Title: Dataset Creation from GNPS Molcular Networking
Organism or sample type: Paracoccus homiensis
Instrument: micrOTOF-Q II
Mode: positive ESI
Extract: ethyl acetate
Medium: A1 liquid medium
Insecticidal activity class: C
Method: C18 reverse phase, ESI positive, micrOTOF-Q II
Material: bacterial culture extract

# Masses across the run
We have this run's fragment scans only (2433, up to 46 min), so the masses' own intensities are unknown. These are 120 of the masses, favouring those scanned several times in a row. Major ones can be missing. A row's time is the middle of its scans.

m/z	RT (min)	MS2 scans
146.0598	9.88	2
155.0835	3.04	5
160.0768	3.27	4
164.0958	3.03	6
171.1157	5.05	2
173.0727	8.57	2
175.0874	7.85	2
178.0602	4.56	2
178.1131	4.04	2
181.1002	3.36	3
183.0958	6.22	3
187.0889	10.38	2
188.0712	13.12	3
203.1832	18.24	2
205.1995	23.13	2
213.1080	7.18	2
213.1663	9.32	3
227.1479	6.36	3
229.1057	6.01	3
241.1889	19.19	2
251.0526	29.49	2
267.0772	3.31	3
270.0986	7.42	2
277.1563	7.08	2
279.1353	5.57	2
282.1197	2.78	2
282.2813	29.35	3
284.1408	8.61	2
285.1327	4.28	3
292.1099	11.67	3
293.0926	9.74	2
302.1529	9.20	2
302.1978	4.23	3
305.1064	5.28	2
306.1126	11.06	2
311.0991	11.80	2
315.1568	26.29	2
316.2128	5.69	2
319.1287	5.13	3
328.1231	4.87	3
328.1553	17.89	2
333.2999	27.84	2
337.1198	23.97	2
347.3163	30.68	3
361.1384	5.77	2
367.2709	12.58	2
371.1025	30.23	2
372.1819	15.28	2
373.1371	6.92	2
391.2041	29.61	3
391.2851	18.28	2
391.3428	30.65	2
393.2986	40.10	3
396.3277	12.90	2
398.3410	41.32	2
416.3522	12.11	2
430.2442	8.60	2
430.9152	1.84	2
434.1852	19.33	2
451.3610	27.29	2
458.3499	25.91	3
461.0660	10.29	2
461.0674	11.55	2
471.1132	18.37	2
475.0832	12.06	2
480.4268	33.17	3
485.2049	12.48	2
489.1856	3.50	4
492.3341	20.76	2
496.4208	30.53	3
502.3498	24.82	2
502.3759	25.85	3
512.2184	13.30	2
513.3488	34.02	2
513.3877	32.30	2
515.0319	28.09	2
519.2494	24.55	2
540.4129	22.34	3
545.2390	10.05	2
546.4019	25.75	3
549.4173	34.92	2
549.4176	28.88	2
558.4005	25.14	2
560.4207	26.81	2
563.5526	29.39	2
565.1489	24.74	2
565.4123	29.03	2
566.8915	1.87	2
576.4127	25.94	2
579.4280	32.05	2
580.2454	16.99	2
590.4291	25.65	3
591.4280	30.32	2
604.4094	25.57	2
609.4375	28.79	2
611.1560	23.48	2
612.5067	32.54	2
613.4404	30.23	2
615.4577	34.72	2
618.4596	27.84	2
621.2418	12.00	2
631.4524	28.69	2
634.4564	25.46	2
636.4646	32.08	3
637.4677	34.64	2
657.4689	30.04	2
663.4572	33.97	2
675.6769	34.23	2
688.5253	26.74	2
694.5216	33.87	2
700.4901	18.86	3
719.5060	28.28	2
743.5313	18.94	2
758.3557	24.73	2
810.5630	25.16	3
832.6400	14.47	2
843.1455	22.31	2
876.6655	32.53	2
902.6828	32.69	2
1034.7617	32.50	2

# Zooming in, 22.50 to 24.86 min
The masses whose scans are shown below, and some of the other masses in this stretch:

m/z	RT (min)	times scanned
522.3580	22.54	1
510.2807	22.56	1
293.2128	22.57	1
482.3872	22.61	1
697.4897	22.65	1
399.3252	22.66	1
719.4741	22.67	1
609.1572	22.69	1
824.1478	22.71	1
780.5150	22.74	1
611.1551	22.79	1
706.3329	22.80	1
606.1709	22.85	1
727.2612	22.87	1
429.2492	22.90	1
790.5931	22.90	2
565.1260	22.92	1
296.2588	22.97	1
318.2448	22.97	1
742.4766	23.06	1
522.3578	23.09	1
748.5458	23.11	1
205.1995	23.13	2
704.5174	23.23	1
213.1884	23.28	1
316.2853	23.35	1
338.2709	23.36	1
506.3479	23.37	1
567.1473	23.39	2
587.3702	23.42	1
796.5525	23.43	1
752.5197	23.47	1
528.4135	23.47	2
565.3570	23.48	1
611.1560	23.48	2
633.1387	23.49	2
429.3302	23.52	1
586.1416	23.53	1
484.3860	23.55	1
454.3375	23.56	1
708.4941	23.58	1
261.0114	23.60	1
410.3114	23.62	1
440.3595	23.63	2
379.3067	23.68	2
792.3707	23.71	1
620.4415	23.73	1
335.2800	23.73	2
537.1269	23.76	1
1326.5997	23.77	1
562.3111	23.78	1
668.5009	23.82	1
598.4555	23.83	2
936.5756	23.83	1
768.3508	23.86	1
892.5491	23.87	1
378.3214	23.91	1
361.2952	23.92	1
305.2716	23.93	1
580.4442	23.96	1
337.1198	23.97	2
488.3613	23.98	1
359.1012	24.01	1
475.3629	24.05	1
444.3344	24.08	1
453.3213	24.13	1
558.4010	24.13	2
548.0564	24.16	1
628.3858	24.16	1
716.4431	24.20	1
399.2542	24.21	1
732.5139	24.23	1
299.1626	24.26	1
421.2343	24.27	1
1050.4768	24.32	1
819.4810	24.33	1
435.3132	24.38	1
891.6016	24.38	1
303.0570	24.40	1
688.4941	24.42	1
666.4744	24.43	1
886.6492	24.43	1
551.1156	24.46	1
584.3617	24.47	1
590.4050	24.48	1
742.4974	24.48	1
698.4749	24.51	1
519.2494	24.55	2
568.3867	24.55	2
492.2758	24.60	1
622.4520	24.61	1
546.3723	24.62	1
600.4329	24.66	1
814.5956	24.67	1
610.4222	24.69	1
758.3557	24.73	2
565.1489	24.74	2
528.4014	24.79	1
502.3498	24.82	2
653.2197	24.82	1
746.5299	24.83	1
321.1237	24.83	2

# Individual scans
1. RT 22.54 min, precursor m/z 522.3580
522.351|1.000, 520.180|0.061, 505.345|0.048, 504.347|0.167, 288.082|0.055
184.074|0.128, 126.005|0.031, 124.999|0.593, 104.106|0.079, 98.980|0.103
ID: Composition C26H53NO7P+; not identified further. Likely class: Glycerophospholipids.
Peak assignments:
104.106 C5H14NO+
124.999 C2H6O4P+
522.351 precursor

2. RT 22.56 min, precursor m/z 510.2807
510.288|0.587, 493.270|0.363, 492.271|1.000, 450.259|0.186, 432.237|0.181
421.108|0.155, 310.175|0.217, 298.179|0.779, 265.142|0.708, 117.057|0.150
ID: Formula candidates: C25H40N3O8+, score 0.19.

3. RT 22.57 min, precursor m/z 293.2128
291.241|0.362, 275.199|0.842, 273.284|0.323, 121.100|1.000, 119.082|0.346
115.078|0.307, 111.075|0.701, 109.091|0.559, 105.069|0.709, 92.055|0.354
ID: Formula candidates: C18H29O3+, score 0.33.

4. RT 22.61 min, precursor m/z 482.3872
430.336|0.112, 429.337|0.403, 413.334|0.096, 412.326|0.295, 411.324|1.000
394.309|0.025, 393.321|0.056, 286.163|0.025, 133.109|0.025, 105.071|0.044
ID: C28H52NO5+; most likely C28H48O5 as [M+NH4]+. No structure assigned. Likely class: Steroids and steroid derivatives.
Peak assignments:
411.324 C28H43O2+
429.337 C28H45O3+ (2 H2O + NH3 lost)
Structure candidates for C28H48O5 [M+NH4]+, most likely first:
CC(CCC(C)C1CCC2C3C(O)CC4CC(O)CCC4(C)C3CC(O)C12C)C(C)C(=O)O (0.06)
CCCCC1(O)CC2CC(O)CCC2(C)C2CC(O)C3(C)C(C(C)CCC(=O)O)CCC3C21 (0.05)
CC(CCCC(C)C1CCC2C3C(O)CC4CC(O)CCC4(C)C3CC(O)C12C)CC(=O)O (0.03)
other (0.86)

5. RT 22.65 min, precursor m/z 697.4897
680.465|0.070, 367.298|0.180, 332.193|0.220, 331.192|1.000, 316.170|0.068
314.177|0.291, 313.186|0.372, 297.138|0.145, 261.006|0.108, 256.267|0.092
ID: Formula candidates: C40H65N4O6+, score 0.13.

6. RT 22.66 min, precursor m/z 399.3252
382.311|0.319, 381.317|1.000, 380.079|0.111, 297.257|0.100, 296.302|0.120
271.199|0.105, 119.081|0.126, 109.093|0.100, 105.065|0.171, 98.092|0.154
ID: Best ion formula, uncertain: C27H43O2+.

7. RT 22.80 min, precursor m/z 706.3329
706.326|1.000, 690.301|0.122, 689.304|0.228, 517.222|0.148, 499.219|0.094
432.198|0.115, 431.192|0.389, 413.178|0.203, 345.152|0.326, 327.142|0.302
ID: Losses from the precursor: NH3 to 689.304. Formula candidates: C36H49N3NaO10+, score 0.18.

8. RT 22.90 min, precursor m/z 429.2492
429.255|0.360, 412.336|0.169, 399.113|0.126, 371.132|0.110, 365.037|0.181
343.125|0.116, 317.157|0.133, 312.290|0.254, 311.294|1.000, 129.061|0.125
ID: Unassigned.

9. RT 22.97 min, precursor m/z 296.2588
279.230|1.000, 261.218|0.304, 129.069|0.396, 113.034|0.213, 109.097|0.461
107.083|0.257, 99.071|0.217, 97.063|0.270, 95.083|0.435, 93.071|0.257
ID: Composition C18H34NO2+; not identified further. Much of the strong signal is not assigned to this ion.

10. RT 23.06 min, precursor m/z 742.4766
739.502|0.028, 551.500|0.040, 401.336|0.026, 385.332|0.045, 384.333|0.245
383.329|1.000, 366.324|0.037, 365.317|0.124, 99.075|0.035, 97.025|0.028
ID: C39H68NO12+; most likely C39H64O12 as [M+NH4]+. No structure assigned. Likely class: Steroids and steroid derivatives.
Peak assignments:
365.317 C27H41+
383.329 C27H43O+
Structure candidates for C39H64O12 [M+NH4]+, most likely first:
1-Hydroxyvitamin D3 cellobioside, C=C1C(=CC=C2CCCC3(C)C2CCC3C(C)CCCC(C)C)CC(OC2OC(CO)C(OC3OC(CO)C(O)C(O)C3O)C(O)C2O)CC1O (0.24)
other (0.76)

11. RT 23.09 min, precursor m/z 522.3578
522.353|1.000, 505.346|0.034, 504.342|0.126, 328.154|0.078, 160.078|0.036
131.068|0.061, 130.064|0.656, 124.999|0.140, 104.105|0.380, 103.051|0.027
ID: Losses from the precursor: H2O to 504.342. Low-mass fragments fit 130.064 C9H8N+. Often a marker: 130.064 (indole methylene); isomers are possible.

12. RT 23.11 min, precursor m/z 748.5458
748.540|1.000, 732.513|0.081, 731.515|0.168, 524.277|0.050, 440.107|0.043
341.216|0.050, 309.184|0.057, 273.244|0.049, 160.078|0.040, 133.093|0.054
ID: Formula C40H75N3O8 ([M+Na]+), rings plus double bonds: 5. No structure assigned.
Peak assignments:
273.244 C19H31N+•
309.184 C21H25O2+
341.216 C15H33O8+
731.515 C40H72N2NaO8+ (NH3 lost)
732.513 C39H71N3NaO8+ (CH4 lost)
748.540 precursor

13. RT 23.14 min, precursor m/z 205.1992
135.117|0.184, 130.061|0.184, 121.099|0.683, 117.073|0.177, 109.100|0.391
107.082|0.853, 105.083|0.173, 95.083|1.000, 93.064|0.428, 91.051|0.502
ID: Unassigned.

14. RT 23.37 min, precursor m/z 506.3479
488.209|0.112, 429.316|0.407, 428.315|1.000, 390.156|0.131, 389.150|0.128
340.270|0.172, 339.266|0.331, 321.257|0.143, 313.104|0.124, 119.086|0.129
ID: Best ion formula, uncertain: C29H48NO6+. Likely class: Steroids and steroid derivatives.
Peak assignments:
119.086 C9H11+
339.266 C24H35O+ (C5H13NO5 lost)
428.315 C27H42NO3+ (C2H6O3 lost)

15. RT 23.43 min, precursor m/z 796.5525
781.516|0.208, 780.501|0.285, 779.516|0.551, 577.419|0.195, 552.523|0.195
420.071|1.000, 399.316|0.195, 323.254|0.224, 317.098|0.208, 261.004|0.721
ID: Losses from the precursor: NH3 to 779.516.

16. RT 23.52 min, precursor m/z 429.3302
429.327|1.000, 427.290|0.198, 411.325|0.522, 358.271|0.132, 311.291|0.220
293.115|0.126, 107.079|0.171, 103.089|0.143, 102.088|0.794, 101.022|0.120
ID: Not annotated.

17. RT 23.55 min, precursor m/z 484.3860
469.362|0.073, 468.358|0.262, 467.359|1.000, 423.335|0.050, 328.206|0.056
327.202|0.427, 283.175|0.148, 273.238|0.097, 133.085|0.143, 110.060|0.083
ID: Low-mass fragments fit 110.060 C6H8NO+. Formula candidates: C23H55N3O5P+, score 0.16.

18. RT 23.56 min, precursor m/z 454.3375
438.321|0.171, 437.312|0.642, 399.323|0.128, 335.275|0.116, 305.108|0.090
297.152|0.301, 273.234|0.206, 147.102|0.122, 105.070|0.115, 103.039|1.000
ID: Low-mass fragments fit 147.102 C7H15O3+, 105.070 C8H9+, 103.039 C4H7O3+.

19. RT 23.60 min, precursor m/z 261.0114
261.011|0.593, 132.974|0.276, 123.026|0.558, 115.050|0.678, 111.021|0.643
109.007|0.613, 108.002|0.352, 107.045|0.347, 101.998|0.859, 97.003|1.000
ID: Unassigned.

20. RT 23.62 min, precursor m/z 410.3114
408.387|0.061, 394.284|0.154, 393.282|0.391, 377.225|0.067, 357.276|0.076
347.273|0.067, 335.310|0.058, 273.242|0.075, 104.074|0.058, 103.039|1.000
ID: Losses from the precursor: NH3 to 393.282. Formula candidates: C20H44NO7+, score 0.62. If right, neutral C20H40O7, [M+NH4]+. Assuming C20H44NO7+: assigned ions: 393.282 C20H41O7+, 273.242 C16H33O3+, 103.039 C4H7O3+.

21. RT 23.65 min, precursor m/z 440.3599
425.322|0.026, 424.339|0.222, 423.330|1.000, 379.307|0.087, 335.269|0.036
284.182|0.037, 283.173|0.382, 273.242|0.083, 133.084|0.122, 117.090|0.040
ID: Best ion formula, uncertain: C22H50NO7+. This spectrum alone may not be enough to confirm it.
Peak assignments:
117.090 C6H13O2+
283.173 C12H27O7+ (C10H23N lost)
423.330 C22H47O7+ (NH3 lost)
Structure candidates for C22H46O7 [M+NH4]+, most likely first:
CCCCCCCCCCOCCOCCOCCOCCOCCOCCO (0.19)
other (0.81)

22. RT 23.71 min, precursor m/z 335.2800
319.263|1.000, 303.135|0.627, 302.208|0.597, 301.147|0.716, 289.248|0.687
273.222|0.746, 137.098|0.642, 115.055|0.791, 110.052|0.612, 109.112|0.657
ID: Low-mass fragments fit 115.055 C9H7+.

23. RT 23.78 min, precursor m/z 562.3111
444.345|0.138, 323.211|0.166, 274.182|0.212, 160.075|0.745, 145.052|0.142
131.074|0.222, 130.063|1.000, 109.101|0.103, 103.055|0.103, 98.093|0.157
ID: Low-mass fragments fit 109.101 C8H13+, 103.055 C8H7+.

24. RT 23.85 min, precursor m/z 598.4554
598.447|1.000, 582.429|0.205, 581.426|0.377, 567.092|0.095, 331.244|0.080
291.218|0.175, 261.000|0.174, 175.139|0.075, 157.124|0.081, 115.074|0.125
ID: Losses from the precursor: NH3 to 581.426.

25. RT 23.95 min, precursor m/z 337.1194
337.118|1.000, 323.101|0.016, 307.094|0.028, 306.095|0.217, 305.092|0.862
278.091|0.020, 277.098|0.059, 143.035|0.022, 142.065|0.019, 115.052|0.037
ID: Likely metal adduct ion.

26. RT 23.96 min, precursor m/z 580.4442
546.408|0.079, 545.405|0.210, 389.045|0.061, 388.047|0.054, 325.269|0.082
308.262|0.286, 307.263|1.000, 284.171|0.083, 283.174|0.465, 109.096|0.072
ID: C30H62NO9+; most likely C30H58O9 as [M+NH4]+. No structure assigned.
Peak assignments:
283.174 C12H27O7+
307.263 C20H35O2+
545.405 C30H57O8+ (H2O + NH3 lost)
Structure candidates for C30H58O9 [M+NH4]+, most likely first:
CCCCCCC(O)CC=CCCCCCCCC(=O)OCCOCCOCCOCCOCCOCCO (in silico) (0.14)
other (0.86)

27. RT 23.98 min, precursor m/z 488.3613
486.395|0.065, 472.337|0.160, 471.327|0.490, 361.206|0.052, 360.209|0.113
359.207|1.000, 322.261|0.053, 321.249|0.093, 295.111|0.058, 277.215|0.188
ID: Tentatively CC(C)(C)CC(C)(C)c1ccc(OCCOCCOCCOCCOCCOCCO)cc1 (C26H46O7, [M+NH4]+).
Peak assignments:
359.207 C18H31O7+ (C8H19N lost)
471.327 C26H47O7+ (NH3 lost)
Structure candidates for C26H46O7 [M+NH4]+, most likely first:
CC(C)(C)CC(C)(C)c1ccc(OCCOCCOCCOCCOCCOCCO)cc1 (0.70)
other (0.30)

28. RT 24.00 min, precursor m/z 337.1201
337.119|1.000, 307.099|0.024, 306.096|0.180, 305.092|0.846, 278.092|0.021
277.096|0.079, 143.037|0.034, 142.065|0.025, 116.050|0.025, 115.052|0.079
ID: Likely metal adduct ion.

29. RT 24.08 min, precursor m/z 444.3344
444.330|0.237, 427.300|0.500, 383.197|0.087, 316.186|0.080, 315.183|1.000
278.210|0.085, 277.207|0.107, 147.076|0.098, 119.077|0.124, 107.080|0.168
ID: Best ion formula, uncertain: C25H42N5O2+.

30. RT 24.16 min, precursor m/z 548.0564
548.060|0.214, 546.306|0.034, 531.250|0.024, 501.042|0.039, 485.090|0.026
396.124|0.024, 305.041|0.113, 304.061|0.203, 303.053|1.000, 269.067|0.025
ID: No annotation.

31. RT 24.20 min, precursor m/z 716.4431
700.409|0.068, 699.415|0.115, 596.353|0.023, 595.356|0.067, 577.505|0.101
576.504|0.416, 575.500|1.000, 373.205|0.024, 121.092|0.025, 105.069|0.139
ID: Losses from the precursor: NH3 to 699.415. Low-mass fragments fit 105.069 C8H9+.

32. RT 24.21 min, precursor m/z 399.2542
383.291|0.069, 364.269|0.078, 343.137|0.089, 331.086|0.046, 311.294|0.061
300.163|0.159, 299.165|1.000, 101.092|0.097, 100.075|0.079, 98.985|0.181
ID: Best ion formula, uncertain: C18H40O7P+. A better scan would help confirm this. Much of the strong signal is not assigned to this ion.

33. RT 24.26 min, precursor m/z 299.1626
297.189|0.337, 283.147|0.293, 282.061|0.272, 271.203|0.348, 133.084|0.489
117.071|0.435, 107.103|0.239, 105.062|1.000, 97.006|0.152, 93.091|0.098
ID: Best ion formula, uncertain: C12H28O6P+. May be an in-source fragment. Much of the strong signal is not assigned to this ion.

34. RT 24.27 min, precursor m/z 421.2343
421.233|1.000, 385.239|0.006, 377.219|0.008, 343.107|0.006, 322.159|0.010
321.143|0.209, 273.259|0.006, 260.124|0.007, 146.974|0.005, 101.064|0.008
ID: Tentatively Tri(butoxyethyl)phosphate, CCCCOCCOP(=O)(OCCOCCCC)OCCOCCCC (C18H39O7P, [M+Na]+). Likely class: Organic phosphoric acids and derivatives.
Peak assignments:
321.143 C12H27NaO6P+ (C6H12O lost)
421.233 precursor
Structure candidates for C18H39O7P [M+Na]+, most likely first:
Tri(butoxyethyl)phosphate, CCCCOCCOP(=O)(OCCOCCCC)OCCOCCCC (0.61)
other (0.39)

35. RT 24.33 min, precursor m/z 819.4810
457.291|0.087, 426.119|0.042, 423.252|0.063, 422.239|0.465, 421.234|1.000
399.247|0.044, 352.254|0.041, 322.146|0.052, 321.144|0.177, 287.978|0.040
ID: Appears at about the same time as scan 34, and together they fit one molecule, C18H39O7P, as [M+Na]+ there and [2M+Na]+ here. The ion is then C36H78NaO14P2+.
Peak assignments:
457.291 C21H46O8P+

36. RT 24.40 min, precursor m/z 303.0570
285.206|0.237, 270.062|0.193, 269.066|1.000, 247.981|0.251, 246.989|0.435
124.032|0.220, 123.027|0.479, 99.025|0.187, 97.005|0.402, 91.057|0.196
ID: Losses from the precursor: H2S to 269.066.

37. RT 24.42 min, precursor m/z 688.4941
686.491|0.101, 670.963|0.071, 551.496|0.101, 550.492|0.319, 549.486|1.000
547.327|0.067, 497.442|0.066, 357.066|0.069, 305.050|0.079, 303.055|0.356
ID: Formula candidates: C37H71NO8P+, score 0.38.

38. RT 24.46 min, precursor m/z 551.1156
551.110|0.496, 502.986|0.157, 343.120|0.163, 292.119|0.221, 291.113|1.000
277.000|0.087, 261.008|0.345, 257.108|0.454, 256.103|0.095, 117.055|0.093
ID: Low-mass fragments fit 117.055 C5H9O3+. Formula candidates: C15H29N4O14P2+, score 0.09.

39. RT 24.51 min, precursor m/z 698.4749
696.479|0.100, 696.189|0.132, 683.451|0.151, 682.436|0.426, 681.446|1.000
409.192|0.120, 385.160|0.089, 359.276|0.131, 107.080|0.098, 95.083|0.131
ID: Losses from the precursor: NH3 to 681.446. Formula candidates: C36H70NNaO8P+, score 0.16.

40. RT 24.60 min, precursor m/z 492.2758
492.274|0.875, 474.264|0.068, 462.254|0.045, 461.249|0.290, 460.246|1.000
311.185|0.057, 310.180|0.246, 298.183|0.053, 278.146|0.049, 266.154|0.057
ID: Losses from the precursor: CH4O to 460.246.

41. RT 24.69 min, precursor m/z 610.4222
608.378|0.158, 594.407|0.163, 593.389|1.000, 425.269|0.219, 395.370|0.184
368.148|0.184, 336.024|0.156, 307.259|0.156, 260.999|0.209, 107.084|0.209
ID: Losses from the precursor: NH3 to 593.389.

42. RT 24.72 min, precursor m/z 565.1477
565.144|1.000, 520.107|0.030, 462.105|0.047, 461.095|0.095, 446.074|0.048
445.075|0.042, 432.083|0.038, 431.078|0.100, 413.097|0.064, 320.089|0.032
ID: Best ion formula, uncertain: C26H25ClF3N4O5+.
Peak assignments:
431.078 C21H17ClFN2O5+ (C5H8F2N2 lost)
446.074 C23H16ClF3NO3+ (C3H9N3O2 lost)
462.105 C24H20ClF3NO3+ (C2H5N3O2 lost)
520.107 C24H20ClF3N4O4+•
565.144 precursor
Structure candidates for C26H24ClF3N4O5 [M+H]+, most likely first:
Cc1cnc2n1-c1cc(C(F)(F)F)c(Cl)cc1C(c1cccnc1)=NC2CCC(=O)OCOC(=O)OC(C)C (0.21)
other (0.79)

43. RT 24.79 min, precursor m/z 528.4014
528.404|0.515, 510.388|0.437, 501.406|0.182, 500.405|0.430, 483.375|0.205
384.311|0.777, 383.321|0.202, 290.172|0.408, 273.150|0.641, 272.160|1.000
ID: Losses from the precursor: H2O to 510.388, CO to 500.405, CH3NO to 483.375. Formula candidates: C28H54N3O6+, score 0.76. If right, neutral C28H53N3O6, [M+H]+. Assuming C28H54N3O6+: peaks explained: 510.388 C28H52N3O5+, 500.405 C27H54N3O5+, 483.375 C27H51N2O5+, 384.311 C22H42NO4+, 290.172 C17H24NO3+, 272.160 C12H22N3O4+.

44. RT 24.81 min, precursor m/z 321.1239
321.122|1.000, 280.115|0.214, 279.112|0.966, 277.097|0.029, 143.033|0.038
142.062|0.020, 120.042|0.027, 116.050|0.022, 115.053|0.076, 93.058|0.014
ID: Losses from the precursor: C2H2O to 279.112. Low-mass fragments fit 115.053 C9H7+.

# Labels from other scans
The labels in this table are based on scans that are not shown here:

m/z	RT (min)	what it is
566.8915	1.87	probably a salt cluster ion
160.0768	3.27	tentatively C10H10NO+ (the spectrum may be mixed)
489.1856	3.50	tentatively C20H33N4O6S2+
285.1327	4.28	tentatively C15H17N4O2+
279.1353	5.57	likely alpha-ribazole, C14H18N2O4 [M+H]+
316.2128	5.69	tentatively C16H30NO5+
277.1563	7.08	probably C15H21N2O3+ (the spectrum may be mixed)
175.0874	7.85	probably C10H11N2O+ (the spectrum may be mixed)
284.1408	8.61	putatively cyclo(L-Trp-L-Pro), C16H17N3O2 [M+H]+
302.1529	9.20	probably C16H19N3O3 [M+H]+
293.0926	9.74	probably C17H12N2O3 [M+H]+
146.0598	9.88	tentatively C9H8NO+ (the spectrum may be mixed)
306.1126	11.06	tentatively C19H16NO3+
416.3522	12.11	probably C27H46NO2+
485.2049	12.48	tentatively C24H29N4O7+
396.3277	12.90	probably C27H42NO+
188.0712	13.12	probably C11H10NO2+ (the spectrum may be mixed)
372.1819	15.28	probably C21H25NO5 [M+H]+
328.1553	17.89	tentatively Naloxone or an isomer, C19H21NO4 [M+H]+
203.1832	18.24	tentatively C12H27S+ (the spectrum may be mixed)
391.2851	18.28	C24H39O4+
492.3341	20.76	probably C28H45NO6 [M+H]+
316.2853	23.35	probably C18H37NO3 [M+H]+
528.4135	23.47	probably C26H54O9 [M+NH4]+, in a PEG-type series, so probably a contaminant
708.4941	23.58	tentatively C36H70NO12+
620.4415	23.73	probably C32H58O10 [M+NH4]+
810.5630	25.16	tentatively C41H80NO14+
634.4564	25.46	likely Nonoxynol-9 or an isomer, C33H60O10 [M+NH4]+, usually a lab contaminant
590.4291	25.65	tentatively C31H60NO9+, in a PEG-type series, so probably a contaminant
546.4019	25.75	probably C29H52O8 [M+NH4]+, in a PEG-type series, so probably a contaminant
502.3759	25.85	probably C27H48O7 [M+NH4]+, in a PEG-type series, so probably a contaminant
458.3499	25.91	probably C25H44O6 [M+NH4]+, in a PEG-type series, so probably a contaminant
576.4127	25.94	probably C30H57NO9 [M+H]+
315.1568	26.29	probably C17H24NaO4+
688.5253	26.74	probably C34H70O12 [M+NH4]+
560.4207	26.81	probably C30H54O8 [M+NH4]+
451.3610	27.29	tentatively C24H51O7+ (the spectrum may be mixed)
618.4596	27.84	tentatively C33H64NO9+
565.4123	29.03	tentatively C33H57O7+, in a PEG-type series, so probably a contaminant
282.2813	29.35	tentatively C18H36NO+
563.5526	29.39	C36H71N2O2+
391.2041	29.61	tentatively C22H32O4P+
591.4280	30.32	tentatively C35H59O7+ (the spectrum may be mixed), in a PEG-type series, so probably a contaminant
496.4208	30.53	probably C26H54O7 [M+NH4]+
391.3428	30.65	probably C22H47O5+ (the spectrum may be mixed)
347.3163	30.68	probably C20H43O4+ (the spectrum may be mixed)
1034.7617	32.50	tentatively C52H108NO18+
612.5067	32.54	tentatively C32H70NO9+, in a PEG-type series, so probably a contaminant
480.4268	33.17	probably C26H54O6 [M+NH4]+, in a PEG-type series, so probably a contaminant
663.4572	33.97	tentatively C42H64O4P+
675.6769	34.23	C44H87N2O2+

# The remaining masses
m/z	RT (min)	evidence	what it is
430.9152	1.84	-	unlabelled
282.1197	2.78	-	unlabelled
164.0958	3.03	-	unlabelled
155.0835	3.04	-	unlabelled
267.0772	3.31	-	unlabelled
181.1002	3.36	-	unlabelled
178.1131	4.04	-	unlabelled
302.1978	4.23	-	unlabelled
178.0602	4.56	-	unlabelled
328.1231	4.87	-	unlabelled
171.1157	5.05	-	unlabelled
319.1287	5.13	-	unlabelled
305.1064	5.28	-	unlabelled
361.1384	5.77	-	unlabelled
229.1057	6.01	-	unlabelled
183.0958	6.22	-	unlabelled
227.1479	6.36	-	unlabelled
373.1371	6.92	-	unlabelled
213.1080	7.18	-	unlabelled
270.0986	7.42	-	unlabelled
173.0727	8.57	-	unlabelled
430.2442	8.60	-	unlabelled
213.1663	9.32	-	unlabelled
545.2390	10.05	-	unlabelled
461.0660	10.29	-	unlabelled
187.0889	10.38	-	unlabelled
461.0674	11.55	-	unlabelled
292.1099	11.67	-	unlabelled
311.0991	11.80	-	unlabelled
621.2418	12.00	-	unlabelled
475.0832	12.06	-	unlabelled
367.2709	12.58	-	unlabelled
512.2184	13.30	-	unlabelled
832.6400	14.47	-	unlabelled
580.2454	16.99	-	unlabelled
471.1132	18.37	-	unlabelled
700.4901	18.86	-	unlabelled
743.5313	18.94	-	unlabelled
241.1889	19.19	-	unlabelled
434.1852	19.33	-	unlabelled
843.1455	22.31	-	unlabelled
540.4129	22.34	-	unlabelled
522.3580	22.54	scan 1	C26H53NO7P+
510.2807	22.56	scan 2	unlabelled
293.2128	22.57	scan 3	unlabelled
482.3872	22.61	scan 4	probably C28H48O5 [M+NH4]+
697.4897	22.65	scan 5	unlabelled
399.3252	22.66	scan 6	tentatively C27H43O2+
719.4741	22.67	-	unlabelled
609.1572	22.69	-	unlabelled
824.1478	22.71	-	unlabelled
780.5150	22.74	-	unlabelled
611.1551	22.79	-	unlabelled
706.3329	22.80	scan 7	unlabelled
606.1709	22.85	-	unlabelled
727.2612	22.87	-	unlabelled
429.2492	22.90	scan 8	unlabelled
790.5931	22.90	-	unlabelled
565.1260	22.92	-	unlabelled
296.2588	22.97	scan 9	probably C18H34NO2+ (the spectrum may be mixed)
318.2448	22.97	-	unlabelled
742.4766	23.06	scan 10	probably C39H64O12 [M+NH4]+
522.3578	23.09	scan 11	unlabelled
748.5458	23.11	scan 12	probably C40H75N3O8 [M+Na]+
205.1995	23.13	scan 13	unlabelled
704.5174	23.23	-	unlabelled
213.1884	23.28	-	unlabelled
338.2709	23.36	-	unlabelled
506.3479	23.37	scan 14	tentatively C29H48NO6+
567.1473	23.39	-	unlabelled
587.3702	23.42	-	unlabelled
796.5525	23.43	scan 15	unlabelled
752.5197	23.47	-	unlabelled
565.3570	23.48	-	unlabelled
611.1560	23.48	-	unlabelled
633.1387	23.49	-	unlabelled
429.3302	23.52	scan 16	unlabelled
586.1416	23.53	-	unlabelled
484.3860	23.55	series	probably a PEG-type polymer or detergent, in a series with steps of C2H4O
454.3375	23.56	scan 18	unlabelled
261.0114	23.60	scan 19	unlabelled
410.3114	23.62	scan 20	unlabelled
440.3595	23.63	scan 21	tentatively C22H50NO7+, in a PEG-type series, so probably a contaminant
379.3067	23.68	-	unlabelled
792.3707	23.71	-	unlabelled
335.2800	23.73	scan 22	unlabelled
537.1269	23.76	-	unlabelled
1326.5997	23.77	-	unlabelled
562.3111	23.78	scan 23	unlabelled
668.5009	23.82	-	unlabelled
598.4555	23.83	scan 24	unlabelled
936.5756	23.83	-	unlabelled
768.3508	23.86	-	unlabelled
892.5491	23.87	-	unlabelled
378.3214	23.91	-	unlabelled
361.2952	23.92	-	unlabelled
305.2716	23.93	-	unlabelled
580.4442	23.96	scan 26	probably C30H58O9 [M+NH4]+
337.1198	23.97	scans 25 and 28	probably a metal adduct ion
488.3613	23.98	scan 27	tentatively CC(C)(C)CC(C)(C)c1ccc(OCCOCCOCCOCCOCCOCCO)cc1, C26H46O7 [M+NH4]+, usually a lab contaminant
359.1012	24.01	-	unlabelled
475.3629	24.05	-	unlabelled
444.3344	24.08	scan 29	tentatively C25H42N5O2+
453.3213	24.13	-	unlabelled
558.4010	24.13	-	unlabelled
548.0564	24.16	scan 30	unlabelled
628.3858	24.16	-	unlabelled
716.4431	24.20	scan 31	unlabelled
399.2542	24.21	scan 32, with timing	probably [M+H]+ of the molecule that gives 421.2343 (tentatively Tri(butoxyethyl)phosphate), usually a lab contaminant
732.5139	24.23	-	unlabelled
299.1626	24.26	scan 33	tentatively C12H28O6P+ (the spectrum may be mixed)
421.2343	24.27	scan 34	tentatively Tri(butoxyethyl)phosphate, C18H39O7P [M+Na]+, usually a lab contaminant
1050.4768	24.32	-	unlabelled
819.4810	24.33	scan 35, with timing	probably [2M+Na]+ of the molecule that gives 421.2343 (tentatively Tri(butoxyethyl)phosphate), usually a lab contaminant
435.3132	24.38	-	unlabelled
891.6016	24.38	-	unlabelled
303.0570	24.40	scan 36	unlabelled
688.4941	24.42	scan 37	unlabelled
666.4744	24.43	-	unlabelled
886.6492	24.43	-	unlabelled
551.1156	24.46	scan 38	unlabelled
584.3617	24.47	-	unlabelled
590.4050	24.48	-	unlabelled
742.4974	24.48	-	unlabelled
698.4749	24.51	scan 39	unlabelled
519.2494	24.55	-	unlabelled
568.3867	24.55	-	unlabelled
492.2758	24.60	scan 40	unlabelled
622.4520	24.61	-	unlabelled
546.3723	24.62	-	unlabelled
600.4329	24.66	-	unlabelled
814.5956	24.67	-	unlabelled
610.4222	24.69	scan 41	unlabelled
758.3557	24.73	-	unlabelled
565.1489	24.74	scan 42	tentatively C26H25ClF3N4O5+
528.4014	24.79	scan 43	unlabelled
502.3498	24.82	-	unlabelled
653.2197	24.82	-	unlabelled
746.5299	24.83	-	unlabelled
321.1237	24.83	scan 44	unlabelled
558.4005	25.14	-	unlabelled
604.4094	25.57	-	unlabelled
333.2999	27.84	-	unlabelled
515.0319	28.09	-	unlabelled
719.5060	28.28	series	probably a PEG-type polymer or detergent, in a series with steps of C2H4O
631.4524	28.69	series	probably a PEG-type polymer or detergent, in a series with steps of C2H4O
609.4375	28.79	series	probably a PEG-type polymer or detergent, in a series with steps of C2H4O
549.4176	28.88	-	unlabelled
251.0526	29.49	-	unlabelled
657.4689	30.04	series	probably a PEG-type polymer or detergent, in a series with steps of C2H4O
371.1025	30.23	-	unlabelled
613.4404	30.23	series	probably a PEG-type polymer or detergent, in a series with steps of C2H4O
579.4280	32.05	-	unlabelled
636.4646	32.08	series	probably a PEG-type polymer or detergent, in a series with steps of C2H4O
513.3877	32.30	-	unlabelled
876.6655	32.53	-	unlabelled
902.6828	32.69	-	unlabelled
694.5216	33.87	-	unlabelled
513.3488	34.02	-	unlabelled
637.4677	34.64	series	probably a PEG-type polymer or detergent, in a series with steps of C2H4O
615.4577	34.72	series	probably a PEG-type polymer or detergent, in a series with steps of C2H4O
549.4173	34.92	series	probably a PEG-type polymer or detergent, in a series with steps of C2H4O
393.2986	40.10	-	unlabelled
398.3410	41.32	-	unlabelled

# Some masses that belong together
- At 24.27 min, 3 masses probably come from one molecule, tentatively Tri(butoxyethyl)phosphate (C18H39O7P), usually a lab contaminant: 421.2343 [M+Na]+, 399.2542 [M+H]+ and 819.4810 [2M+Na]+.